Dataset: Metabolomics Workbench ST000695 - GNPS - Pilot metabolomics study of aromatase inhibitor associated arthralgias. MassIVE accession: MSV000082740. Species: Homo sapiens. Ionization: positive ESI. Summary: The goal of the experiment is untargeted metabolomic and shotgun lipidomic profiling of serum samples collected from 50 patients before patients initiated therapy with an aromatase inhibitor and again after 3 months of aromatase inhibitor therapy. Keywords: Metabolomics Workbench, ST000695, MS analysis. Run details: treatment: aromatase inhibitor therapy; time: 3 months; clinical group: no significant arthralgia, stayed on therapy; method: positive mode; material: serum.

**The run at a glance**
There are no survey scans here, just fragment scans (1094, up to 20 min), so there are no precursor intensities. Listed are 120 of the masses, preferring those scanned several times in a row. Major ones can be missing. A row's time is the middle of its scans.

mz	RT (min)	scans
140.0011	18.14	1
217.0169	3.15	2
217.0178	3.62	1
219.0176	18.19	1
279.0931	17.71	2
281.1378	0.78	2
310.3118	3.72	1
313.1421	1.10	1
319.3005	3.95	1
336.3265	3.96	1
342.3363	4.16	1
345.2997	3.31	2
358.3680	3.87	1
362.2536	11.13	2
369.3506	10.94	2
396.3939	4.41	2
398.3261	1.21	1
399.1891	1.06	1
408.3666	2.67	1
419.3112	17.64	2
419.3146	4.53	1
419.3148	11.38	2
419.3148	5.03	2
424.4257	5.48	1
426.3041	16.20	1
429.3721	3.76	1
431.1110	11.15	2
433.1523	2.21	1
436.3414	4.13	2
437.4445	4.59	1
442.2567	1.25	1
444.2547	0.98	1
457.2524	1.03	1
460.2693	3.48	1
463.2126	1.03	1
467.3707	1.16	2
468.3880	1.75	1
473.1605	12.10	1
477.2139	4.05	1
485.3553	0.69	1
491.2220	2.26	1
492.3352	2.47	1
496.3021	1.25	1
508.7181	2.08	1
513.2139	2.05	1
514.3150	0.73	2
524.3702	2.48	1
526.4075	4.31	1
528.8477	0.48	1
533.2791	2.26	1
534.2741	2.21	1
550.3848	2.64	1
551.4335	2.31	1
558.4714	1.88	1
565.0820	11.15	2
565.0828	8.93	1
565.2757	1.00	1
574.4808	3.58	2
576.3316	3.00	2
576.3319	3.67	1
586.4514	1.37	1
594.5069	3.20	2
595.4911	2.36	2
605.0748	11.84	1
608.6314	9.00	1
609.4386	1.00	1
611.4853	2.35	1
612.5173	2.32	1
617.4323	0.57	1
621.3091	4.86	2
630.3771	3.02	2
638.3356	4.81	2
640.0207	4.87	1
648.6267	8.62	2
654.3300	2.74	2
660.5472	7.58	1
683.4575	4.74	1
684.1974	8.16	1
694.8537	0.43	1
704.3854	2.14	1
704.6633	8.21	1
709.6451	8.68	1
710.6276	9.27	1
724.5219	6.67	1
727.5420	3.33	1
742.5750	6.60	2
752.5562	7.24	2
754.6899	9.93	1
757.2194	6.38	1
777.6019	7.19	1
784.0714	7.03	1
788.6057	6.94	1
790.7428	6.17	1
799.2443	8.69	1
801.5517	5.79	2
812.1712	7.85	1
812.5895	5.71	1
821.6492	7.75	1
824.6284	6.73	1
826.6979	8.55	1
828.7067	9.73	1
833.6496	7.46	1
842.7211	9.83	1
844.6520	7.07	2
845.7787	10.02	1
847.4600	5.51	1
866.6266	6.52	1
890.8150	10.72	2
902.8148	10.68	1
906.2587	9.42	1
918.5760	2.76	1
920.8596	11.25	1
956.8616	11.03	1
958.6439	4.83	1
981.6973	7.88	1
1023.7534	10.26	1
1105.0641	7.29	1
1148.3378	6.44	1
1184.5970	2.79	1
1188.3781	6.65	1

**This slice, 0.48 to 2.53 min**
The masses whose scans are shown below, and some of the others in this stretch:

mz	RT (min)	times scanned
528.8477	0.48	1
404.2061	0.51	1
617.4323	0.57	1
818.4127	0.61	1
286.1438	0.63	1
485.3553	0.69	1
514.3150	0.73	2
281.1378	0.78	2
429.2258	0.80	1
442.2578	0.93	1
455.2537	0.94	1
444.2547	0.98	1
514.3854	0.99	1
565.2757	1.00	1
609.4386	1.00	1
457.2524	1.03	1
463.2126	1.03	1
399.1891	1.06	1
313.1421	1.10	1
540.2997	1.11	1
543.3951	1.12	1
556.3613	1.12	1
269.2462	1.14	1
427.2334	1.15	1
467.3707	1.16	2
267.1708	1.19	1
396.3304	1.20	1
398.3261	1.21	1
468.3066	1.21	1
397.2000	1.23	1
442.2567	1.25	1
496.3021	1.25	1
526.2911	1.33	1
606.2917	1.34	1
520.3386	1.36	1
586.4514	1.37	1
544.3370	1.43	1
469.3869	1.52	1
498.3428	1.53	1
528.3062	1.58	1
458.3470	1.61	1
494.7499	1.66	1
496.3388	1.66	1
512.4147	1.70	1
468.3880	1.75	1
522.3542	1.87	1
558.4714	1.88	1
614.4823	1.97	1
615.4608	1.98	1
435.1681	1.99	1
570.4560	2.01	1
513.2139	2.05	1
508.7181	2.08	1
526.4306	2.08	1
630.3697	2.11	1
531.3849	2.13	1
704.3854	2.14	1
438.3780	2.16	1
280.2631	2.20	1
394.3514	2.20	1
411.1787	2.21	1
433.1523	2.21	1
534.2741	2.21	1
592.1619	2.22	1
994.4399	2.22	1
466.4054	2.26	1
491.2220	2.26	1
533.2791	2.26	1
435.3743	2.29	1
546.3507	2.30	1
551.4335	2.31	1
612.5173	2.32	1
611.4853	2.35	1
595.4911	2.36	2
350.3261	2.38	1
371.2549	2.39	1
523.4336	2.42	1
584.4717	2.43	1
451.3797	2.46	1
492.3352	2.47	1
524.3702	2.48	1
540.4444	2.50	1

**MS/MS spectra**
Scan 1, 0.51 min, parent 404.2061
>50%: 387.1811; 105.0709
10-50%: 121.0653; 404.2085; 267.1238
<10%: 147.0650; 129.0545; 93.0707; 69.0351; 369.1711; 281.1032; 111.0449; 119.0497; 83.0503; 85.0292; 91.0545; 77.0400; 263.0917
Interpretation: Likely formula C22H26O6 ([M+NH4]+, ion C22H30NO6+).
Fragment ions: 93.0707 C7H9+; 105.0709 C8H9+; 121.0653 C8H9O+; 129.0545 C6H9O3+; 147.0650 C6H11O4+; 267.1238 C14H19O5+; 387.1811 C22H27O6+ (loss of NH3); 404.2085 C22H30NO6+ (precursor)
Structure candidates for C22H26O6 [M+NH4]+, most likely first: Cc1ccc(C2OC3COC(c4ccc(C)cc4)OC3C(C(O)CO)O2)cc1, p=47%; Cc1cccc(C2OC3COC(c4cccc(C)c4)OC3C(C(O)CO)O2)c1, p=6%; Cc1ccccc1C1OC2COC(c3ccccc3C)OC2C(C(O)CO)O1, p=5%; Cc1ccc(C2OCC(C3OC(c4ccc(C)cc4)OC3C(O)CO)O2)cc1, p=4%; not listed, p=38%

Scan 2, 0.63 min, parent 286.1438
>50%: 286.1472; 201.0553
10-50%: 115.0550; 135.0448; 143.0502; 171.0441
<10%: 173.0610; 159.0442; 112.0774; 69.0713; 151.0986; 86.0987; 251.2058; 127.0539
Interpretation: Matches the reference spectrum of Piperine. Formula C17H19NO3, ion [M+H]+, structure C(=O)(C=CC=Cc1ccc2c(c1)OCO2)N1CCCCC1. No standard was run, so an isomer is possible. Compound class: Alkaloids and derivatives.
Fragment ions: 115.0550 C9H7+; 135.0448 C8H7O2+; 143.0502 C10H7O+; 159.0442 C10H7O2+; 171.0441 C11H7O2+; 173.0610 C11H9O2+ (piece *C=CC=Cc1ccc2c(c1)OCO2); 201.0553 C12H9O3+ (piece *C(=O)C=CC=Cc1ccc2c(c1)OCO2); 286.1472 C17H20NO3+ (precursor)

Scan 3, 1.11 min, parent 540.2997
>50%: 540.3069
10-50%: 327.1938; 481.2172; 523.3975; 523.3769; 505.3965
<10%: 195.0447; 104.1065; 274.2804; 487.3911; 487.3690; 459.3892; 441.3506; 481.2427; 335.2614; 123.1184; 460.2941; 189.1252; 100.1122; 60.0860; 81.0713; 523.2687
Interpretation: Fragments with one fitting formula: 104.1065 C5H14NO+, 100.1122 C6H14N+, 81.0713 C6H9+. Possible markers: 104.1065 (choline). No confident formula. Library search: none.

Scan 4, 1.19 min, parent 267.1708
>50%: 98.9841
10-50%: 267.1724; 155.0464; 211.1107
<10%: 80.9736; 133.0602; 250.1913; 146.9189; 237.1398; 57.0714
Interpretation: [M+H]+ of C12H27O4P: Tributyl phosphate, CCCCOP(=O)(OCCCC)OCCCC. Class: Organic phosphoric acids and derivatives.
Fragment ions: 80.9736 H2O3P+; 98.9841 H4O4P+; 155.0464 C4H12O4P+; 211.1107 C8H20O4P+ (piece *OP(=O)(OCCCC)OCCCC); 267.1724 C12H28O4P+ (precursor)
Structure candidates for C12H27O4P [M+H]+, most likely first: Tributyl phosphate, CCCCOP(=O)(OCCCC)OCCCC, p=92%; not listed, p=8%

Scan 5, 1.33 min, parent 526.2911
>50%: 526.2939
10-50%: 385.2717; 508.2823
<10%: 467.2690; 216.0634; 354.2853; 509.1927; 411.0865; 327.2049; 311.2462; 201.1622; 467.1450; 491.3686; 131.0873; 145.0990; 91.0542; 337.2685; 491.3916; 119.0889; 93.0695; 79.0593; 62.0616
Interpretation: [M+H]+ of LPE 22:6, C27H44NO7P (rule-based lipid annotation). Double-bond position and branching are not determined.
Fragment ions: 216.0634 C5H15NO6P+; 508.2823 C27H43NO6P+ (loss of H2O); 526.2939 C27H45NO7P+ (precursor)

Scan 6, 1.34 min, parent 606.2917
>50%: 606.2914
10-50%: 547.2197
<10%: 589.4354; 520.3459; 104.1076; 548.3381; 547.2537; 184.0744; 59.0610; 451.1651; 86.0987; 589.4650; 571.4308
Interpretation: Losses from the precursor: C3H9N to 547.2197. Fragments with one fitting formula: 104.1076 C5H14NO+, 59.0610 C2H7N2+. Possible markers: 104.1076 (choline). No confident formula. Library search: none.

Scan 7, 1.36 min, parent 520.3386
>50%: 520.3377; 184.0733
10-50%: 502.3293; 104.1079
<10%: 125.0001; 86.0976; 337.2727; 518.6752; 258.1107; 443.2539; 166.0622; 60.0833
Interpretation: Level 3: LPC 18:2 | C26H50NO7P | [M+H]+. Double-bond position and branching are not determined.
Fragment ions: 86.0976 C5H12N+; 104.1079 C5H14NO+; 125.0001 C2H6O4P+; 184.0733 C5H15NO4P+; 337.2727 C21H37O3+; 502.3293 C26H49NO6P+ (loss of H2O); 520.3377 C26H51NO7P+ (precursor)

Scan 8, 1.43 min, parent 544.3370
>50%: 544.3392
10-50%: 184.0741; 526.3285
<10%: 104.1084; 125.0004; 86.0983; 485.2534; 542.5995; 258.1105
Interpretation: Level 3: LPC 20:4 | C28H50NO7P | [M+H]+. Double-bond position and branching are not determined.
Fragment ions: 104.1084 C5H14NO+; 125.0004 C2H6O4P+; 184.0741 C5H15NO4P+; 526.3285 C28H49NO6P+ (loss of H2O); 544.3392 C28H51NO7P+ (precursor)

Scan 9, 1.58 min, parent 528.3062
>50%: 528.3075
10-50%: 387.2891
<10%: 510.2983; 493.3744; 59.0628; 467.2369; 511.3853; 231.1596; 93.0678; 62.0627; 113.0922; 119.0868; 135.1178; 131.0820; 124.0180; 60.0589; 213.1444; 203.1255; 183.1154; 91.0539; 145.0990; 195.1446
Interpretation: lysophosphatidylethanolamine; LPE 22:5; C27H46NO7P; [M+H]+.
Fragment ions: 231.1596 C12H23O4+; 387.2891 C25H39O3+; 510.2983 C27H45NO6P+ (loss of H2O); 528.3075 C27H47NO7P+ (precursor)

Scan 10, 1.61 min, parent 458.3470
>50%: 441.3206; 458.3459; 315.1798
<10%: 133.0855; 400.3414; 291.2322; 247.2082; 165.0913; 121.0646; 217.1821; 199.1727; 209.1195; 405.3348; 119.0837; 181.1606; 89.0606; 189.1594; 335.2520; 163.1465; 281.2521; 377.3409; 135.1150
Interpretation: Likely formula C25H44O6 ([M+NH4]+, ion C25H48NO6+). Class: Benzene and substituted derivatives.
Fragment ions: 121.0646 C8H9O+; 165.0913 C10H13O2+; 209.1195 C12H17O3+; 217.1821 C12H25O3+; 247.2082 C17H27O+; 315.1798 C16H27O6+; 400.3414 C23H46NO4+ (loss of C2H2O2); 441.3206 C25H45O6+ (loss of NH3); 458.3459 C25H48NO6+ (precursor)
Structure candidates for C25H44O6 [M+NH4]+, most likely first: CCCCCCC(C)(C)c1ccc(OCCOCCOCCOCCOCCO)cc1, p=50%; CCCCCCCCCc1ccc(OCCOCCOCCOCCOCCO)cc1, p=6%; CCC(C)CCC(CC)c1ccc(OCCOCCOCCOCCOCCO)cc1, p=4%; CCCCCC(C)(CC)c1ccc(OCCOCCOCCOCCOCCO)cc1, p=4%; not listed, p=36%

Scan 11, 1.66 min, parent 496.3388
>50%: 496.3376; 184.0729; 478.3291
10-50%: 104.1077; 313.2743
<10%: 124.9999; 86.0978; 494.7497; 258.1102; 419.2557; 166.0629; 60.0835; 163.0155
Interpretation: [M+H]+ of LPC 16:0, C24H50NO7P (rule-based lipid annotation). The spectrum gives chain length, not branching or attachment site.
Fragment ions: 86.0978 C5H12N+; 104.1077 C5H14NO+; 124.9999 C2H6O4P+; 166.0629 C5H13NO3P+; 184.0729 C5H15NO4P+; 258.1102 C8H21NO6P+; 313.2743 C19H37O3+; 419.2557 C21H40O6P+; 478.3291 C24H49NO6P+ (loss of H2O); 496.3376 C24H51NO7P+ (precursor)

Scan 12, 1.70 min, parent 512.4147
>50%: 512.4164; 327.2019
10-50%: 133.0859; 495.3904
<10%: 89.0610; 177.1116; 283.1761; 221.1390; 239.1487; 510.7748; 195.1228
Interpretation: Likely formula C26H54O8 ([M+NH4]+, ion C26H58NO8+).
Fragment ions: 89.0610 C4H9O2+; 133.0859 C6H13O3+; 327.2019 C14H31O8+; 495.3904 C26H55O8+ (loss of NH3); 512.4164 C26H58NO8+ (precursor)
Structure candidates for C26H54O8 [M+NH4]+, most likely first: Dodecylheptaglycol, CCCCCCCCCCCCOCCOCCOCCOCCOCCOCCOCCO, p=18%; CCCCCCCCCCC(C)OCCOCCOCCOCCOCCOCCOCCO (in silico), p=7%; CCCCCCCC(CCCC)OCCOCCOCCOCCOCCOCCOCCO, p=6%; not listed, p=69%

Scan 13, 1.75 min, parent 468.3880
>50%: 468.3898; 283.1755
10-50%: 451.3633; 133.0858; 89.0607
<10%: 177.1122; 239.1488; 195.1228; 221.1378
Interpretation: Likely formula C24H50O7 ([M+NH4]+, ion C24H54NO7+).
Fragment ions: 283.1755 C12H27O7+; 451.3633 C24H51O7+ (loss of NH3); 468.3898 C24H54NO7+ (precursor)
Structure candidates for C24H50O7 [M+NH4]+, most likely first: Hexaethylene glycol monododecyl ether, CCCCCCCCCCCCOCCOCCOCCOCCOCCOCCO, p=45%; CCCCCCCCCCC(C)OCCOCCOCCOCCOCCOCCO (in silico), p=4%; CCCCCCCC(CCCC)OCCOCCOCCOCCOCCOCCO, p=3%; not listed, p=48%

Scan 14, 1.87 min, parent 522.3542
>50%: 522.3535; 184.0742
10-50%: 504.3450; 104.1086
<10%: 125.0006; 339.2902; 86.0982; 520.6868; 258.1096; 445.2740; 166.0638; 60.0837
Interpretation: Level 3: LPC 18:1 | C26H52NO7P | [M+H]+. The chain is known only by its carbons and double bonds.
Fragment ions: 125.0006 C2H6O4P+; 184.0742 C5H15NO4P+; 339.2902 C21H39O3+; 504.3450 C26H51NO6P+ (loss of H2O); 522.3535 C26H53NO7P+ (precursor)

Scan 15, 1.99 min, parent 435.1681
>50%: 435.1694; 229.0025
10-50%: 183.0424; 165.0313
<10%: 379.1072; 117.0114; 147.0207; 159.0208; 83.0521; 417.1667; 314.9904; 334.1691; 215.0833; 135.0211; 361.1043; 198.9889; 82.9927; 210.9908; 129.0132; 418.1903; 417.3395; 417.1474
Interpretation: Likely formula C19H32O7P2 ([M+H]+, ion C19H33O7P2+). Class: Benzene and substituted derivatives.
Fragment ions: 147.0207 C5H8O3P+; 159.0208 C6H8O3P+; 165.0313 C5H10O4P+; 229.0025 C5H11O6P2+; 379.1072 C15H25O7P2+ (loss of C4H8); 435.1694 C19H33O7P2+ (precursor)
Structure candidates for C19H32O7P2 [M+H]+, most likely first: CC(C)(C)c1ccc(OP2OCC(CO)(COP(O)O)CO2)c(C(C)(C)C)c1 (in silico), p=20%; not listed, p=80%

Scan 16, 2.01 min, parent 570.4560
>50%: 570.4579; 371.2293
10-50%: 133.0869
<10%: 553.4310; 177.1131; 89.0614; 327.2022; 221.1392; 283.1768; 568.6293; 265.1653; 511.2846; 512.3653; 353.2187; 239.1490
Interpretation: Likely formula C29H60O9 ([M+NH4]+, ion C29H64NO9+). Class: Organooxygen compounds.
Fragment ions: 133.0869 C6H13O3+; 177.1131 C8H17O4+; 327.2022 C14H31O8+; 371.2293 C16H35O9+; 553.4310 C29H61O9+ (loss of NH3); 570.4579 C29H64NO9+ (precursor)
Structure candidates for C29H60O9 [M+NH4]+, most likely first: CCCCCCCCCCCC(C)OCCOCCOCCOCCOCCOCCOCCOCCO, p=23%; CCCCCCCCCCCCCOCCOCCOCCOCCOCCOCCOCCOCCO, p=6%; CCCCCCC(CCCCCC)OCCOCCOCCOCCOCCOCCOCCOCCO (in silico), p=3%; not listed, p=68%

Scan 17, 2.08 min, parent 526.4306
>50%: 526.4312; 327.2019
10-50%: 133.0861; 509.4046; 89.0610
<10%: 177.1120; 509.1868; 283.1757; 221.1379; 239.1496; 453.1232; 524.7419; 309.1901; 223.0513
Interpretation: Likely formula C27H56O8 ([M+NH4]+, ion C27H60NO8+). Class: Organooxygen compounds.
Fragment ions: 283.1757 C12H27O7+; 327.2019 C14H31O8+; 509.4046 C27H57O8+ (loss of NH3); 526.4312 C27H60NO8+ (precursor)

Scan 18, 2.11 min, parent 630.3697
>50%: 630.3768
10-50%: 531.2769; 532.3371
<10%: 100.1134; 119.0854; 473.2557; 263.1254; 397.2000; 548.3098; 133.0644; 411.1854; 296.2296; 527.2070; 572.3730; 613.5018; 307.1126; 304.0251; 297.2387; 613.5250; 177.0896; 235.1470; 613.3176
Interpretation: Fragments with one fitting formula: 119.0854 C9H11+, 100.1134 C6H14N+. No confident formula. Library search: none.

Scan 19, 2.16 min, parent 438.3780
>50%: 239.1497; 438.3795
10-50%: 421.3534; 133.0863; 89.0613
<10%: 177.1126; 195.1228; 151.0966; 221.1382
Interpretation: Likely formula C23H48O6 ([M+NH4]+, ion C23H52NO6+).
Fragment ions: 239.1497 C10H23O6+; 421.3534 C23H49O6+ (loss of NH3); 438.3795 C23H52NO6+ (precursor)
Structure candidates for C23H48O6 [M+NH4]+, most likely first: 2-[2-[2-[2-(2-tridecoxyethoxy)ethoxy]ethoxy]ethoxy]ethanol, CCCCCCCCCCCCCOCCOCCOCCOCCOCCO, p=20%; CCCCCCCCCCCC(C)OCCOCCOCCOCCOCCO (in silico), p=8%; CC(C)CC(C)CCCC(C)CCOCCOCCOCCOCCOCCO, p=3%; not listed, p=69%

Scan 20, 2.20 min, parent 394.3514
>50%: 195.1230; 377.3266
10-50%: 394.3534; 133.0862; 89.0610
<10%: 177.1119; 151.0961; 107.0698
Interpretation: Likely formula C21H44O5 ([M+NH4]+, ion C21H48NO5+). Class: Organooxygen compounds.
Fragment ions: 195.1230 C8H19O5+; 377.3266 C21H45O5+ (loss of NH3); 394.3534 C21H48NO5+ (precursor)
Structure candidates for C21H44O5 [M+NH4]+, most likely first: 2-[2-[2-(2-tridecoxyethoxy)ethoxy]ethoxy]ethanol, CCCCCCCCCCCCCOCCOCCOCCOCCO, p=26%; 2-[2-[2-[2-(11-methyldodecoxy)ethoxy]ethoxy]ethoxy]ethanol, CC(C)CCCCCCCCCCOCCOCCOCCOCCO, p=3%; not listed, p=71%

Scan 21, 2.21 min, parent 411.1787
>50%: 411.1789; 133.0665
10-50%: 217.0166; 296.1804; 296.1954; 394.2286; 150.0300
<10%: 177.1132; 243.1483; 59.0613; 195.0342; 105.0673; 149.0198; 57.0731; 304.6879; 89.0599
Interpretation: Fragments with one fitting formula: 150.0300 C6H4N3O2+, 59.0613 C2H7N2+. No confident formula. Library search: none.

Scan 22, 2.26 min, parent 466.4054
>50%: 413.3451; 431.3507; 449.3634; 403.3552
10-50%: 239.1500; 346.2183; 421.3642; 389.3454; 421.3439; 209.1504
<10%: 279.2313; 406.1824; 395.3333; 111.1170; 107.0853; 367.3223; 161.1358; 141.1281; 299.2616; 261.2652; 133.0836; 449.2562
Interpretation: Fragments with one fitting formula: 111.1170 C8H15+, 107.0853 C8H11+. No confident formula. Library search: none.

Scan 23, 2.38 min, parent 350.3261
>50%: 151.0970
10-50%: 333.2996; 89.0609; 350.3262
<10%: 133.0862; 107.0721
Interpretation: Tentatively 2-[2-(2-tridecoxyethoxy)ethoxy]ethanol, CCCCCCCCCCCCCOCCOCCOCCO or a related isomer (C19H40O4, [M+NH4]+). Class: Organooxygen compounds.
Fragment ions: 151.0970 C6H15O4+; 333.2996 C19H41O4+ (loss of NH3); 350.3262 C19H44NO4+ (precursor)

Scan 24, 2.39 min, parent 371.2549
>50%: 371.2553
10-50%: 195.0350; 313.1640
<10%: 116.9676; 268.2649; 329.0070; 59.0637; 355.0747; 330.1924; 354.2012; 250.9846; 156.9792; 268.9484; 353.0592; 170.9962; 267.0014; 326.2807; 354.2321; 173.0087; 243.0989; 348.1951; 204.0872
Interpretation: Appears at about the same time as scan 23, and together they fit one molecule, C19H40O4, as [M+NH4]+ there and [M+K]+ here. That would make the ion C19H40KO4+.

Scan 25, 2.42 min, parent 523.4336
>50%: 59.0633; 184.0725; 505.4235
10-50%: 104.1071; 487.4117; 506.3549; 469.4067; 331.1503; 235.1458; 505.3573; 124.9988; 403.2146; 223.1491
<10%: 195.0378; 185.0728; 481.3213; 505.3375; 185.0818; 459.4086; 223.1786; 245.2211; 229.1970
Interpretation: Losses from the precursor: 3 H2O to 469.4067. Fragments with one fitting formula: 104.1071 C5H14NO+. Possible markers: 104.1071 (choline). No confident formula. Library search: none.

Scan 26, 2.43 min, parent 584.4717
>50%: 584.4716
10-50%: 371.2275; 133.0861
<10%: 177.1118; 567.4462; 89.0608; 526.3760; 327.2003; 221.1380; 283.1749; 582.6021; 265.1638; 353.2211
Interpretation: Tentatively CCCCCCCCCCCCCCOCCOCCOCCOCCOCCOCCOCCOCCO or a related isomer (C30H62O9, [M+NH4]+).
Fragment ions: 89.0608 C4H9O2+; 133.0861 C6H13O3+; 177.1118 C8H17O4+; 327.2003 C14H31O8+; 371.2275 C16H35O9+; 567.4462 C30H63O9+ (loss of NH3); 584.4716 C30H66NO9+ (precursor)
Structure candidates for C30H62O9 [M+NH4]+, most likely first: CCCCCCCCCCCCCCOCCOCCOCCOCCOCCOCCOCCOCCO, p=39%; CCCCCCCCCCCCC(C)OCCOCCOCCOCCOCCOCCOCCOCCO (in silico), p=5%; not listed, p=56%

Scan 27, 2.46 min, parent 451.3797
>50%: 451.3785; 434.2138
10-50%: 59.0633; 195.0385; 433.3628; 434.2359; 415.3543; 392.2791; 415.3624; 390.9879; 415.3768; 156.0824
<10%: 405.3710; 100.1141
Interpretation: Losses from the precursor: 2 H2O to 415.3624. Fragments with one fitting formula: 156.0824 C11H10N+. No confident formula. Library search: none.

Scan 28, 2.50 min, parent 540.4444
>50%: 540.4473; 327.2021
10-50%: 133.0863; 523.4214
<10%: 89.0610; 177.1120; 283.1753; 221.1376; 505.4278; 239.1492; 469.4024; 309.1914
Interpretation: Likely formula C28H58O8 ([M+NH4]+, ion C28H62NO8+).
Fragment ions: 283.1753 C12H27O7+; 327.2021 C14H31O8+; 523.4214 C28H59O8+ (loss of NH3); 540.4473 C28H62NO8+ (precursor)
Structure candidates for C28H58O8 [M+NH4]+, most likely first: CCCCCCCCCCCCCCOCCOCCOCCOCCOCCOCCOCCO, p=26%; CCCCCCCCCCCCC(C)OCCOCCOCCOCCOCCOCCOCCO (in silico), p=6%; not listed, p=68%

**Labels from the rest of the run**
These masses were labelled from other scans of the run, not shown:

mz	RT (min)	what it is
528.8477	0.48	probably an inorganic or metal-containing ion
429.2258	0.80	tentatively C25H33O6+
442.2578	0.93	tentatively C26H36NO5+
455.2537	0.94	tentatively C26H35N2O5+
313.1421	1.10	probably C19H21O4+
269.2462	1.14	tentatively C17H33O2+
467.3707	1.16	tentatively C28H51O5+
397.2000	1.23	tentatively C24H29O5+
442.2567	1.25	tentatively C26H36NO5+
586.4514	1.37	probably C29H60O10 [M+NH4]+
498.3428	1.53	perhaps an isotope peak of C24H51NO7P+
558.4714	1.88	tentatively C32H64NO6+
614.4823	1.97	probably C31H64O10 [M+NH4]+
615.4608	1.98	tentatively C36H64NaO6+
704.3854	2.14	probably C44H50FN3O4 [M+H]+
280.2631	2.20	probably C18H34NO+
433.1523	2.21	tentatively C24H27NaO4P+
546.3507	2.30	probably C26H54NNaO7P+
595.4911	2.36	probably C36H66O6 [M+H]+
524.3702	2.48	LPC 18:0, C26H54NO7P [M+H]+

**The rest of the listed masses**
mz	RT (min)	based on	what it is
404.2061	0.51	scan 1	probably C22H26O6 [M+NH4]+
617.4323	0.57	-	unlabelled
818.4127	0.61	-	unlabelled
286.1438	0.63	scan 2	putatively Piperine, C17H19NO3 [M+H]+
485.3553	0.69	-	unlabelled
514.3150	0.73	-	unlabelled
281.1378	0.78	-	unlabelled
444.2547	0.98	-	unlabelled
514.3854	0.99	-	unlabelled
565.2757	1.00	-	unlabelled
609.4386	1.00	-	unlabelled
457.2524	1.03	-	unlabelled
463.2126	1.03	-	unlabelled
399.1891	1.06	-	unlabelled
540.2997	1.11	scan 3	unlabelled
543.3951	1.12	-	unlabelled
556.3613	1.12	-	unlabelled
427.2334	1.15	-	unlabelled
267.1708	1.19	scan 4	Tributyl phosphate, C12H27O4P [M+H]+, usually a lab contaminant
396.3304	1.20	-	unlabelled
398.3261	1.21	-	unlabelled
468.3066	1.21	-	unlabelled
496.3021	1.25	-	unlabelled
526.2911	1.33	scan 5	LPE 22:6, C27H44NO7P [M+H]+
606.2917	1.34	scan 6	unlabelled
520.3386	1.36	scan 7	LPC 18:2, C26H50NO7P [M+H]+
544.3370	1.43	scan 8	LPC 20:4, C28H50NO7P [M+H]+
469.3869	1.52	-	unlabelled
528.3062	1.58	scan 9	LPE 22:5, C27H46NO7P [M+H]+
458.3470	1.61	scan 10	probably C25H44O6 [M+NH4]+
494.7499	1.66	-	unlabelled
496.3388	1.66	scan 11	LPC 16:0, C24H50NO7P [M+H]+
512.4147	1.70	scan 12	probably C26H54O8 [M+NH4]+, in a PEG-type series, so probably a contaminant
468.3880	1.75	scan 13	probably C24H50O7 [M+NH4]+, in a PEG-type series, so probably a contaminant
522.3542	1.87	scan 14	LPC 18:1, C26H52NO7P [M+H]+
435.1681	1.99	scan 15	probably C19H32O7P2 [M+H]+
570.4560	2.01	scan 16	probably C29H60O9 [M+NH4]+
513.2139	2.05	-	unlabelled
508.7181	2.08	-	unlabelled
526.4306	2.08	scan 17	probably C27H56O8 [M+NH4]+
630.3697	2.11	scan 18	unlabelled
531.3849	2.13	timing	probably [M+Na]+ of the molecule that gives 526.4306 (C27H56O8)
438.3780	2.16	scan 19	probably C23H48O6 [M+NH4]+
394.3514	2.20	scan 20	probably C21H44O5 [M+NH4]+
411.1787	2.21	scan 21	unlabelled
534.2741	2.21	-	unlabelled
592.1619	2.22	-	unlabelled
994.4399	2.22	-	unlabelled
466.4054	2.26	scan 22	unlabelled
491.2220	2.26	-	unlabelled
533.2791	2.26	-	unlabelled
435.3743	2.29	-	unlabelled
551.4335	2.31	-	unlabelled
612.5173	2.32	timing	probably [M+NH4]+ of the molecule that gives 595.4911 (C36H66O6)
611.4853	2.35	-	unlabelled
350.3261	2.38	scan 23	tentatively 2-[2-(2-tridecoxyethoxy)ethoxy]ethanol or an isomer, C19H40O4 [M+NH4]+, usually a lab contaminant
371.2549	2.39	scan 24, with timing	probably [M+K]+ of the molecule that gives 350.3261 (tentatively 2-[2-(2-tridecoxyethoxy)ethoxy]ethanol or an isomer), usually a lab contaminant
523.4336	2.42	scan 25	unlabelled
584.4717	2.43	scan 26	tentatively CCCCCCCCCCCCCCOCCOCCOCCOCCOCCOCCOCCOCCO or an isomer, C30H62O9 [M+NH4]+, usually a lab contaminant
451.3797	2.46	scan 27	unlabelled
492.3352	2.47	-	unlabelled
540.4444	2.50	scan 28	probably C28H58O8 [M+NH4]+, in a PEG-type series, so probably a contaminant

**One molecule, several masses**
- At 2.08 min, 2 masses probably come from one molecule, C27H56O8: 526.4306 [M+NH4]+ and 531.3849 [M+Na]+.
- At 2.36 min, 2 masses probably come from one molecule, C36H66O6: 595.4911 [M+H]+ and 612.5173 [M+NH4]+.
- At 2.38 min, 2 masses probably come from one molecule, tentatively 2-[2-(2-tridecoxyethoxy)ethoxy]ethanol or an isomer (C19H40O4), usually a lab contaminant: 350.3261 [M+NH4]+ and 371.2549 [M+K]+.